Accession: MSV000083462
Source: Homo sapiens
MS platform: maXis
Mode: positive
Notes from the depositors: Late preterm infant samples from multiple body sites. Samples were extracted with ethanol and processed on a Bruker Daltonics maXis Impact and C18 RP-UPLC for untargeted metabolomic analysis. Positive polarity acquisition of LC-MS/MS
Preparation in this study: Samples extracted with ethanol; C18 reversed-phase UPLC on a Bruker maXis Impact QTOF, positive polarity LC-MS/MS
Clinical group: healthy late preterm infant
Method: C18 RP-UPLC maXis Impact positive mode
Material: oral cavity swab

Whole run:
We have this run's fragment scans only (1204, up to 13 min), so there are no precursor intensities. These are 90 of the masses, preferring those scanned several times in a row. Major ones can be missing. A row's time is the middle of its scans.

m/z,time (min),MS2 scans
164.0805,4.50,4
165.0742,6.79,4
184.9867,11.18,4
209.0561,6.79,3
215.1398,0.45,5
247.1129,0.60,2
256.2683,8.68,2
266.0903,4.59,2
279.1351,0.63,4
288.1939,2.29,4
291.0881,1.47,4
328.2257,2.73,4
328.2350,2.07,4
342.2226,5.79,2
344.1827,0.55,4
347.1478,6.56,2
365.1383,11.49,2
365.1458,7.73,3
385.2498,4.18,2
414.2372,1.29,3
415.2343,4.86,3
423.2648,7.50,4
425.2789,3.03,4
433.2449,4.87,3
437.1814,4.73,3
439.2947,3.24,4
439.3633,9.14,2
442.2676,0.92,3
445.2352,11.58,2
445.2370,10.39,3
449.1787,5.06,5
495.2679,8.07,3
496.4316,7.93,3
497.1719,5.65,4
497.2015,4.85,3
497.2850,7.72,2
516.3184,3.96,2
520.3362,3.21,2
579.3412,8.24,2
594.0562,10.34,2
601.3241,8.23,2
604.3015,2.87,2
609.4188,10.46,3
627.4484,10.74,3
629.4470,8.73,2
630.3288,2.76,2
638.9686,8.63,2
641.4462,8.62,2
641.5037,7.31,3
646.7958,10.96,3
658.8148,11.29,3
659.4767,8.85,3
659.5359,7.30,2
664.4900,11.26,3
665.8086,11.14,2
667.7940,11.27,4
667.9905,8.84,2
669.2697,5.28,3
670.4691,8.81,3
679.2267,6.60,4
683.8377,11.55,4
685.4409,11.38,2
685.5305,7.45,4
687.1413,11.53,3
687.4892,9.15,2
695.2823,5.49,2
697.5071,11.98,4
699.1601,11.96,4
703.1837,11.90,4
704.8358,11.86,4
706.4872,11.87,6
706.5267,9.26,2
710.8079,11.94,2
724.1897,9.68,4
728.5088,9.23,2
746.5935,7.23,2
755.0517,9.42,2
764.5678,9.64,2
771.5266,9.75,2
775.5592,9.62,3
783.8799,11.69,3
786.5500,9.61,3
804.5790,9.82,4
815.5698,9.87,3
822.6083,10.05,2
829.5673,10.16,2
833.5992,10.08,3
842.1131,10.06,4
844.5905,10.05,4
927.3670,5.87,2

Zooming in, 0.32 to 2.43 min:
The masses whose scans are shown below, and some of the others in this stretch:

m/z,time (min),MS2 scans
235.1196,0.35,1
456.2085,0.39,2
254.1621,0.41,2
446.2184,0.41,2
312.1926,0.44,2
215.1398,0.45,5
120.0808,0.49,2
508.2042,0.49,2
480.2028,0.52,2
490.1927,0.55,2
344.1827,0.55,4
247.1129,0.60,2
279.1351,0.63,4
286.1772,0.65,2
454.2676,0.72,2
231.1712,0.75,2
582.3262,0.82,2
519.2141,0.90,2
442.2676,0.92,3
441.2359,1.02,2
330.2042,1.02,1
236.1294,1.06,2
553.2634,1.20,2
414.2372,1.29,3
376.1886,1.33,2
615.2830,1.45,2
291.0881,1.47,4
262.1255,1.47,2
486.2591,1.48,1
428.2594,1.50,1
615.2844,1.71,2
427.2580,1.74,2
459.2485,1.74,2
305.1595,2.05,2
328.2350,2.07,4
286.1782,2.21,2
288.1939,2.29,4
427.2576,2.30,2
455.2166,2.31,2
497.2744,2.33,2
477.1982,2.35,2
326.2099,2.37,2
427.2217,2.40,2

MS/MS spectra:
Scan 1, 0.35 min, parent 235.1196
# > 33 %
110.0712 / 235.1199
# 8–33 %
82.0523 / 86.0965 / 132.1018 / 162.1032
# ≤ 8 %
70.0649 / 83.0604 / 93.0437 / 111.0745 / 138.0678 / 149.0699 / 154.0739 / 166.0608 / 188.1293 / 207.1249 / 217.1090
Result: The ion is C11H15N4O2+. Likely class: Carboxylic acids and derivatives.
Peak formulas, by exact mass:
- 70.0649 = C4H8N+
- 83.0604 = C4H7N2+
- 86.0965 = C5H12N+
- 93.0437 = C5H5N2+
- 110.0712 = C5H8N3+
- 162.1032 = C9H12N3+ (C2H3NO2 lost)
- 166.0608 = C7H8N3O2+ (C4H7N lost)
- 207.1249 = C10H15N4O+ (CO lost)
- 217.1090 = C11H13N4O+ (H2O lost)
- 235.1199 = C11H15N4O2+ (precursor)

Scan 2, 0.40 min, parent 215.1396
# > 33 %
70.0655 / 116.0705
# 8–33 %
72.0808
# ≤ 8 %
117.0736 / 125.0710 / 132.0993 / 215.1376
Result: The ion is C10H19N2O3+. Likely class: Carboxylic acids and derivatives.
Peak formulas, by exact mass:
- 70.0655 = C4H8N+
- 72.0808 = C4H10N+
- 116.0705 = C5H10NO2+ (C5H9NO lost)
- 125.0710 = C6H9N2O+ (C4H10O2 lost)
- 215.1376 = C10H19N2O3+ (precursor)

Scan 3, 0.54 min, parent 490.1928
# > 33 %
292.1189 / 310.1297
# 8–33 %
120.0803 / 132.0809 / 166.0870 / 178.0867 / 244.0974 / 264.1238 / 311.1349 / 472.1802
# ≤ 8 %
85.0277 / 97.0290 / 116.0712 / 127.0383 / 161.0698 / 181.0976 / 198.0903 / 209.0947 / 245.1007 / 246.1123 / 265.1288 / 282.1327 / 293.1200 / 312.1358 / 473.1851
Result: C21H32NO12+; most likely C21H31NO12 as [M+H]+. No structure assigned. Likely class: Carboxylic acids and derivatives.
Candidates for C21H31NO12 [M+H]+, with the chance of each:
- O=C(O)C(Cc1ccccc1)NCC1(O)OCC(O)C(OC2OC(CO)C(O)C(O)C2O)C1O (0.24)
- O=C(O)C(Cc1ccccc1)NCC1(O)OC(CO)C(OC2OC(CO)C(O)C(O)C2O)C1O (in silico) (0.06)
- not listed (0.70)
Peak formulas, by exact mass:
- 120.0803 = C8H10N+
- 132.0809 = C9H10N+
- 166.0870 = C9H12NO2+
- 178.0867 = C10H12NO2+
- 244.0974 = C14H14NO3+
- 246.1123 = C14H16NO3+
- 264.1238 = C14H18NO4+
- 292.1189 = C15H18NO5+
- 310.1297 = C15H20NO6+
- 472.1802 = C21H30NO11+ (H2O lost)

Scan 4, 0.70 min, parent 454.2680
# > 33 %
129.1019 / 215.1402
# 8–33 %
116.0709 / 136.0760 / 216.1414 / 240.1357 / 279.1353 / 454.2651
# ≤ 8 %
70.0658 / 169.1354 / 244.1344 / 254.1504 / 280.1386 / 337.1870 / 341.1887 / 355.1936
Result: C21H36N5O6+; most likely C21H35N5O6 as [M+H]+. No structure assigned. Likely class: Polypeptides.
Candidates for C21H35N5O6 [M+H]+, with the chance of each:
- CC(C)C(NC(=O)C1CCCN1C(=O)C(CCCCN)NC(=O)C1CCC(=O)N1)C(=O)O (in silico) (0.22)
- not listed (0.78)
Peak formulas, by exact mass:
- 70.0658 = C4H8N+
- 116.0709 = C5H10NO2+
- 129.1019 = C6H13N2O+
- 136.0760 = C8H10NO+
- 215.1402 = C10H19N2O3+
- 240.1357 = C11H18N3O3+
- 254.1504 = C12H20N3O3+
- 279.1353 = C14H19N2O4+
- 337.1870 = C16H25N4O4+
- 341.1887 = C20H25N2O3+
- 454.2651 = C21H36N5O6+ (precursor)

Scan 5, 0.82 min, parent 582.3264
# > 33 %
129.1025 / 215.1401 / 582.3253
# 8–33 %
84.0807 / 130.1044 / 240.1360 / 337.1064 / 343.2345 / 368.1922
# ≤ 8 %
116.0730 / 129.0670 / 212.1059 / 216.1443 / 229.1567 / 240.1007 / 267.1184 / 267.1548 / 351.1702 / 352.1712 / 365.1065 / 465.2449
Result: C26H44N7O8+; most likely C26H43N7O8 as [M+H]+. No structure assigned. Likely class: Polypeptides.
Peak formulas, by exact mass:
- 84.0807 = C5H10N+
- 129.0670 = C5H9N2O2+
- 129.1025 = C6H13N2O+
- 215.1401 = C10H19N2O3+
- 240.1360 = C11H18N3O3+
- 337.1064 = C15H17N2O7+
- 343.2345 = C16H31N4O4+
- 351.1702 = C16H23N4O5+
- 465.2449 = C21H33N6O6+
- 582.3253 = C26H44N7O8+ (precursor)

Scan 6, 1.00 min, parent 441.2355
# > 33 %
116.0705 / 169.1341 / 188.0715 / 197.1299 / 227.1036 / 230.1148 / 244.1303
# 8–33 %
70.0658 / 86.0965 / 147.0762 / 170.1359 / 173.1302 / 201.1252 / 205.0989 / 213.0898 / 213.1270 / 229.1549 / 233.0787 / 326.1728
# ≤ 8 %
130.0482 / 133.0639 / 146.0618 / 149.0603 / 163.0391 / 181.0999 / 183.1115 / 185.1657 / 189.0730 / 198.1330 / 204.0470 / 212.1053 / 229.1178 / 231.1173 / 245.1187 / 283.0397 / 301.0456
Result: C20H33N4O7+; most likely C20H32N4O7 as [M+H]+. No structure assigned.
Candidates for C20H32N4O7 [M+H]+, with the chance of each:
- CC(C)C(NC(=O)C1CCCN1)C(=O)NC(CCC(=O)O)C(=O)N1CCCC1C(=O)O (in silico) (0.14)
- not listed (0.86)
Peak formulas, by exact mass:
- 70.0658 = C4H8N+
- 86.0965 = C5H12N+
- 116.0705 = C5H10NO2+
- 146.0618 = C9H8NO+
- 147.0762 = C5H11N2O3+
- 149.0603 = C9H9O2+
- 163.0391 = C9H7O3+
- 169.1341 = C9H17N2O+
- 173.1302 = C8H17N2O2+
- 185.1657 = C10H21N2O+
- 188.0715 = C11H10NO2+
- 197.1299 = C10H17N2O2+
- 201.1252 = C9H17N2O3+
- 205.0989 = C11H13N2O2+
- 213.1270 = C15H17O+
- 227.1036 = C10H15N2O4+
- 229.1178 = C10H17N2O4+
- 229.1549 = C11H21N2O3+
- 230.1148 = C9H16N3O4+
- 233.0787 = C8H13N2O6+
- 244.1303 = C10H18N3O4+
- 245.1187 = C15H17O3+
- 326.1728 = C15H24N3O5+

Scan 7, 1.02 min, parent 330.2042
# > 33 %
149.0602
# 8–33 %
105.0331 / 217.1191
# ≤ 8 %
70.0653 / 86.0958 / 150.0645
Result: The ion is C15H28N3O5+. Another ion of the same compound would help confirm this.
Peak formulas, by exact mass:
- 105.0331 = C7H5O+
- 149.0602 = C9H9O2+
- 217.1191 = C9H17N2O4+

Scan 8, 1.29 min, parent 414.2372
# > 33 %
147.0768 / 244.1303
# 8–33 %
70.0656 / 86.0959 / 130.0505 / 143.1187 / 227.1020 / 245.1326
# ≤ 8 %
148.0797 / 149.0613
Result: C18H32N5O6+; most likely C18H31N5O6 as [M+H]+. No structure assigned. Likely class: Polypeptides.
Candidates for C18H31N5O6 [M+H]+, with the chance of each:
- CCC(C)C(NC(=O)CN)C(=O)N1CCCC1C(=O)NC(CCC(N)=O)C(=O)O (in silico) (0.11)
- CC(C)CC(NC(=O)CN)C(=O)N1CCCC1C(=O)NC(CCC(N)=O)C(=O)O (in silico) (0.05)
- not listed (0.84)
Peak formulas, by exact mass:
- 70.0656 = C4H8N+
- 86.0959 = C5H12N+
- 130.0505 = C5H8NO3+
- 143.1187 = C7H15N2O+
- 147.0768 = C5H11N2O3+
- 149.0613 = C9H9O2+
- 244.1303 = C10H18N3O4+

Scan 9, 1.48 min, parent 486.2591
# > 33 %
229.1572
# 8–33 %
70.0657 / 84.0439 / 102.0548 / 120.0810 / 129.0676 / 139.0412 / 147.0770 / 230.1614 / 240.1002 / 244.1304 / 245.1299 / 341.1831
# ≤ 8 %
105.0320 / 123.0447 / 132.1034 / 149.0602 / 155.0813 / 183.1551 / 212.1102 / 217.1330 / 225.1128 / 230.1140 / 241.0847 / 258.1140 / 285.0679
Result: C21H36N5O8+; most likely C21H35N5O8 as [M+H]+. No structure assigned.
Peak formulas, by exact mass:
- 70.0657 = C4H8N+
- 84.0439 = C4H6NO+
- 102.0548 = C4H8NO2+
- 120.0810 = C8H10N+
- 123.0447 = C7H7O2+
- 129.0676 = C5H9N2O2+
- 132.1034 = C6H14NO2+
- 147.0770 = C5H11N2O3+
- 149.0602 = C9H9O2+
- 155.0813 = C7H11N2O2+
- 217.1330 = C13H17N2O+
- 230.1140 = C9H16N3O4+
- 244.1304 = C10H18N3O4+
- 245.1299 = C14H17N2O2+
- 258.1140 = C15H16NO3+
- 341.1831 = C15H25N4O5+

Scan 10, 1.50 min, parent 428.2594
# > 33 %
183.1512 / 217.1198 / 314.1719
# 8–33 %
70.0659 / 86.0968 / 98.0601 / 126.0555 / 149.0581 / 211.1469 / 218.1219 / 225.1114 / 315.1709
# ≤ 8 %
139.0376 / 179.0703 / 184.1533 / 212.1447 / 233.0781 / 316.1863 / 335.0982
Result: Fragments with one fitting formula: 86.0968 C5H12N+, 70.0659 C4H8N+. Possible markers: 86.0968 (leucine or isoleucine immonium). Formula candidates: C21H38N3O4S+, score 0.13. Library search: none.

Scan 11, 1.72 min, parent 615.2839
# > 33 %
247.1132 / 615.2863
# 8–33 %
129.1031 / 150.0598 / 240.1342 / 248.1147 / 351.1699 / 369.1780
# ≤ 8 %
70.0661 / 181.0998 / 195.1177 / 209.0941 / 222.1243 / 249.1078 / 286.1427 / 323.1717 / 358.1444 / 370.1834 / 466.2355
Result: C26H43N6O9S+; most likely C26H42N6O9S as [M+H]+. No structure assigned. Likely class: Polypeptides.
Candidates for C26H42N6O9S [M+H]+, with the chance of each:
- CSCCC(NC(=O)C1CCCN1C(=O)C(CCC(=O)O)NC(=O)C(CCCCN)NC(=O)C1CCC(=O)N1)C(=O)O (in silico) (0.23)
- not listed (0.77)
Peak formulas, by exact mass:
- 70.0661 = C4H8N+
- 129.1031 = C6H13N2O+
- 150.0598 = C5H12NO2S+
- 209.0941 = C10H13N2O3+
- 222.1243 = C11H16N3O2+
- 240.1342 = C11H18N3O3+
- 615.2863 = C26H43N6O9S+ (precursor)

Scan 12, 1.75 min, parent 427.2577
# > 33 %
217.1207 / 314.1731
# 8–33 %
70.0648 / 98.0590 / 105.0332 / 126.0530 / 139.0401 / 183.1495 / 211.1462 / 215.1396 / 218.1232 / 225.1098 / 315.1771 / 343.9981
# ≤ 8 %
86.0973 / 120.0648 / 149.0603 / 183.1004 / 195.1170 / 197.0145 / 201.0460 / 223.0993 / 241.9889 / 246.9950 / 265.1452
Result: C20H35N4O6+; most likely C20H34N4O6 as [M+H]+. No structure assigned. Likely class: Polypeptides.
Candidates for C20H34N4O6 [M+H]+, with the chance of each:
- CCC(C)C(N)C(=O)N1CCCC1C(=O)N1CCCC1C(=O)NC(C(=O)O)C(C)O (in silico) (0.12)
- CC(C)CC(N)C(=O)N1CCCC1C(=O)N1CCCC1C(=O)NC(C(=O)O)C(C)O (in silico) (0.06)
- not listed (0.82)
Peak formulas, by exact mass:
- 70.0648 = C4H8N+
- 86.0973 = C5H12N+
- 105.0332 = C7H5O+
- 120.0648 = C4H10NO3+
- 139.0401 = C7H7O3+
- 149.0603 = C9H9O2+
- 183.1495 = C10H19N2O+
- 195.1170 = C15H15+
- 211.1462 = C11H19N2O2+
- 215.1396 = C10H19N2O3+
- 217.1207 = C9H17N2O4+
- 223.0993 = C13H11N4+
- 225.1098 = C7H17N2O6+
- 265.1452 = C15H21O4+

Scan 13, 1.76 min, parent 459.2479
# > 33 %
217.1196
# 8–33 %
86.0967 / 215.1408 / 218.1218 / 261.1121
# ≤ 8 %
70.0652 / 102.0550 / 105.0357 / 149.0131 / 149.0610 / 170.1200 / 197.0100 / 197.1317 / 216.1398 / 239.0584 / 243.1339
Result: C20H35N4O8+; most likely C20H34N4O8 as [M+H]+. No structure assigned. Likely class: Polypeptides.
Candidates for C20H34N4O8 [M+H]+, with the chance of each:
- CCC(C)C(NC(=O)C(N)CCC(=O)O)C(=O)N1CCCC1C(=O)NC(C(=O)O)C(C)O (in silico) (0.16)
- CC(C)CC(NC(=O)C(N)CCC(=O)O)C(=O)N1CCCC1C(=O)NC(C(=O)O)C(C)O (in silico) (0.04)
- not listed (0.80)
Peak formulas, by exact mass:
- 70.0652 = C4H8N+
- 86.0967 = C5H12N+
- 102.0550 = C4H8NO2+
- 149.0610 = C9H9O2+
- 215.1408 = C10H19N2O3+
- 217.1196 = C9H17N2O4+

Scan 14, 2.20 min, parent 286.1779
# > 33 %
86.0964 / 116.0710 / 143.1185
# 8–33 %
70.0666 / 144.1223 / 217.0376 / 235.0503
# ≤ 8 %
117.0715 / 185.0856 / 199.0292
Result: C13H24N3O4+; most likely C13H23N3O4 as [M+H]+. No structure assigned. Likely class: Carboxylic acids and derivatives.
Candidates for C13H23N3O4 [M+H]+, with the chance of each:
- Gly-Ile-Pro, CCC(C)C(NC(=O)CN)C(=O)N1CCCC1C(=O)O (0.46)
- Gly-Leu-Pro, CC(C)CC(NC(=O)CN)C(=O)N1CCCC1C(=O)O (0.04)
- not listed (0.50)
Peak formulas, by exact mass:
- 70.0666 = C4H8N+
- 86.0964 = C5H12N+
- 116.0710 = C5H10NO2+
- 143.1185 = C7H15N2O+

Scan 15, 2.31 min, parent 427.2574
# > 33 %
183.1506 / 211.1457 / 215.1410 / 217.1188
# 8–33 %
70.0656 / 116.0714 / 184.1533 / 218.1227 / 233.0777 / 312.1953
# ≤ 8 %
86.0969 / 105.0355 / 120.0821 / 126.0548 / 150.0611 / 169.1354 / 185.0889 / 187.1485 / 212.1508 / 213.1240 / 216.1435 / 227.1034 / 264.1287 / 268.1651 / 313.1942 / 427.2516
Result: C20H35N4O6+; most likely C20H34N4O6 as [M+H]+. No structure assigned.
Peak formulas, by exact mass:
- 70.0656 = C4H8N+
- 86.0969 = C5H12N+
- 116.0714 = C5H10NO2+
- 169.1354 = C9H17N2O+
- 183.1506 = C10H19N2O+
- 187.1485 = C14H19+
- 211.1457 = C11H19N2O2+
- 213.1240 = C10H17N2O3+
- 215.1410 = C10H19N2O3+
- 217.1188 = C9H17N2O4+
- 227.1034 = C10H15N2O4+
- 233.0777 = C8H13N2O6+
- 268.1651 = C13H22N3O3+
- 313.1942 = C19H25N2O2+
- 427.2516 = C20H35N4O6+ (precursor)

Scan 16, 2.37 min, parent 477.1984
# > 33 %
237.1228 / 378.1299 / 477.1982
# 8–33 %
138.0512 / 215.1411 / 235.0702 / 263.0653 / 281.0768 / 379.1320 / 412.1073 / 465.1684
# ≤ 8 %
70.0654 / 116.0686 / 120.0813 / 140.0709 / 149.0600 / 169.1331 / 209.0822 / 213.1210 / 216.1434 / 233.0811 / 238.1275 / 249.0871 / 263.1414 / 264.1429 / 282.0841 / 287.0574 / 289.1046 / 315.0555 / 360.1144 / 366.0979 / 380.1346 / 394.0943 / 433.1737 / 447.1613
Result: C20H30N4NaO8+; most likely C20H30N4O8 as [M+Na]+. No structure assigned. Likely class: Polypeptides.
Candidates for C20H30N4O8 [M+Na]+, with the chance of each:
- CC(C)C(NC(=O)C1CCCN1C(=O)C(CCC(=O)O)NC(=O)C1CCC(=O)N1)C(=O)O (in silico) (0.23)
- not listed (0.77)
Peak formulas, by exact mass:
- 70.0654 = C4H8N+
- 120.0813 = C8H10N+
- 140.0709 = C7H10NO2+
- 477.1982 = C20H30N4NaO8+ (precursor)

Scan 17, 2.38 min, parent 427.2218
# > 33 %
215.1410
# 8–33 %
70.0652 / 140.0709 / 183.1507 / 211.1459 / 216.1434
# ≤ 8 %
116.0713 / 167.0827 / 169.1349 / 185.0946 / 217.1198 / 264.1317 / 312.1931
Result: C19H31N4O7+; most likely C19H30N4O7 as [M+H]+. No structure assigned. Likely class: Polypeptides.
Peak formulas, by exact mass:
- 70.0652 = C4H8N+
- 116.0713 = C5H10NO2+
- 140.0709 = C7H10NO2+
- 167.0827 = C8H11N2O2+
- 169.1349 = C9H17N2O+
- 183.1507 = C10H19N2O+
- 211.1459 = C11H19N2O2+
- 215.1410 = C10H19N2O3+
- 217.1198 = C9H17N2O4+
- 312.1931 = C15H26N3O4+

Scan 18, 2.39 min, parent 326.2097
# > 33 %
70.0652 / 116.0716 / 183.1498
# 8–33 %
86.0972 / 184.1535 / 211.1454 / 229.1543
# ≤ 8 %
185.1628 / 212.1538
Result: C16H28N3O4+; most likely C16H27N3O4 as [M+H]+. No structure assigned. Likely class: Carboxylic acids and derivatives.
Candidates for C16H27N3O4 [M+H]+, with the chance of each:
- Pro-Leu-Pro, CC(C)CC(NC(=O)C1CCCN1)C(=O)N1CCCC1C(=O)O (0.21)
- Pro-Ile-Pro, CCC(C)C(NC(=O)C1CCCN1)C(=O)N1CCCC1C(=O)O (0.18)
- not listed (0.61)
Peak formulas, by exact mass:
- 70.0652 = C4H8N+
- 86.0972 = C5H12N+
- 116.0716 = C5H10NO2+
- 183.1498 = C10H19N2O+
- 211.1454 = C11H19N2O2+
- 229.1543 = C11H21N2O3+ (C5H7NO lost)

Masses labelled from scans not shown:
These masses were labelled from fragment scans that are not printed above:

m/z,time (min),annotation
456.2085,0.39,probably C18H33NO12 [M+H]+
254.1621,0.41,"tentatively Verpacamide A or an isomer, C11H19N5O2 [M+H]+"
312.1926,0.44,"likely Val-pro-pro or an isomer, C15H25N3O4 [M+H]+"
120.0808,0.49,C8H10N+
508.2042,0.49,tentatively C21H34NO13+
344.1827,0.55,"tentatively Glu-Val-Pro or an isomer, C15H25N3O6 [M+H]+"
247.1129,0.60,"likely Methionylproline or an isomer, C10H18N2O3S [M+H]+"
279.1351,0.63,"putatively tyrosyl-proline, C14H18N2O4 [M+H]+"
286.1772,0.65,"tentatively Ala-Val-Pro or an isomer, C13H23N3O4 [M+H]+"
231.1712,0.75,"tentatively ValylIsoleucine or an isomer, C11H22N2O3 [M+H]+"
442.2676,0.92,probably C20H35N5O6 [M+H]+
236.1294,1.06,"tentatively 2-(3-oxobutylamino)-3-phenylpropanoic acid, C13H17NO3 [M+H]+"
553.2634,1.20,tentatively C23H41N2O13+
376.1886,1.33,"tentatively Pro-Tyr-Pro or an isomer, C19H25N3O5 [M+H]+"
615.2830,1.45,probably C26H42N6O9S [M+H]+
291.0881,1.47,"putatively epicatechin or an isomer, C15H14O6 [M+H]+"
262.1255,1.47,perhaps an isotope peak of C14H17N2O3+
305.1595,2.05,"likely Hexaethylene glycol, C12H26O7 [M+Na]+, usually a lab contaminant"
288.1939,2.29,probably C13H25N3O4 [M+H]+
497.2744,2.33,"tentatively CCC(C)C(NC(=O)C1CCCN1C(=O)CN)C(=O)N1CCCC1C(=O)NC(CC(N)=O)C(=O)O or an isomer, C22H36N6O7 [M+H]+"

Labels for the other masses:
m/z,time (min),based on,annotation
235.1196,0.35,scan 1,C11H15N4O2+
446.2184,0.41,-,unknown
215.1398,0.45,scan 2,C10H19N2O3+
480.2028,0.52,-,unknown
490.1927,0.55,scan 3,probably C21H31NO12 [M+H]+
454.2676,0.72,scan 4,probably C21H35N5O6 [M+H]+
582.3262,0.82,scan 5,probably C26H43N7O8 [M+H]+
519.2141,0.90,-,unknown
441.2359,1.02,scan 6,probably C20H32N4O7 [M+H]+
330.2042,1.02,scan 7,probably C15H28N3O5+
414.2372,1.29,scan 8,probably C18H31N5O6 [M+H]+
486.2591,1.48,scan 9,probably C21H35N5O8 [M+H]+
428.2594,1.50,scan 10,unknown
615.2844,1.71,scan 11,probably C26H42N6O9S [M+H]+
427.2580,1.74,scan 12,probably C20H34N4O6 [M+H]+
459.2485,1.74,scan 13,probably C20H34N4O8 [M+H]+
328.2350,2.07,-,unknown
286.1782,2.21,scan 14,probably C13H23N3O4 [M+H]+
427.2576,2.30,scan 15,probably C20H34N4O6 [M+H]+
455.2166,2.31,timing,probably [M+H]+ of the molecule that gives 477.1982 (C20H30N4O8)
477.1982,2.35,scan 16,probably C20H30N4O8 [M+Na]+
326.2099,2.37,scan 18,probably C16H27N3O4 [M+H]+
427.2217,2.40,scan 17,probably C19H30N4O7 [M+H]+

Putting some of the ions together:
- At 2.35 min, 2 masses probably come from one molecule, C20H30N4O8: 477.1982 [M+Na]+ and 455.2166 [M+H]+.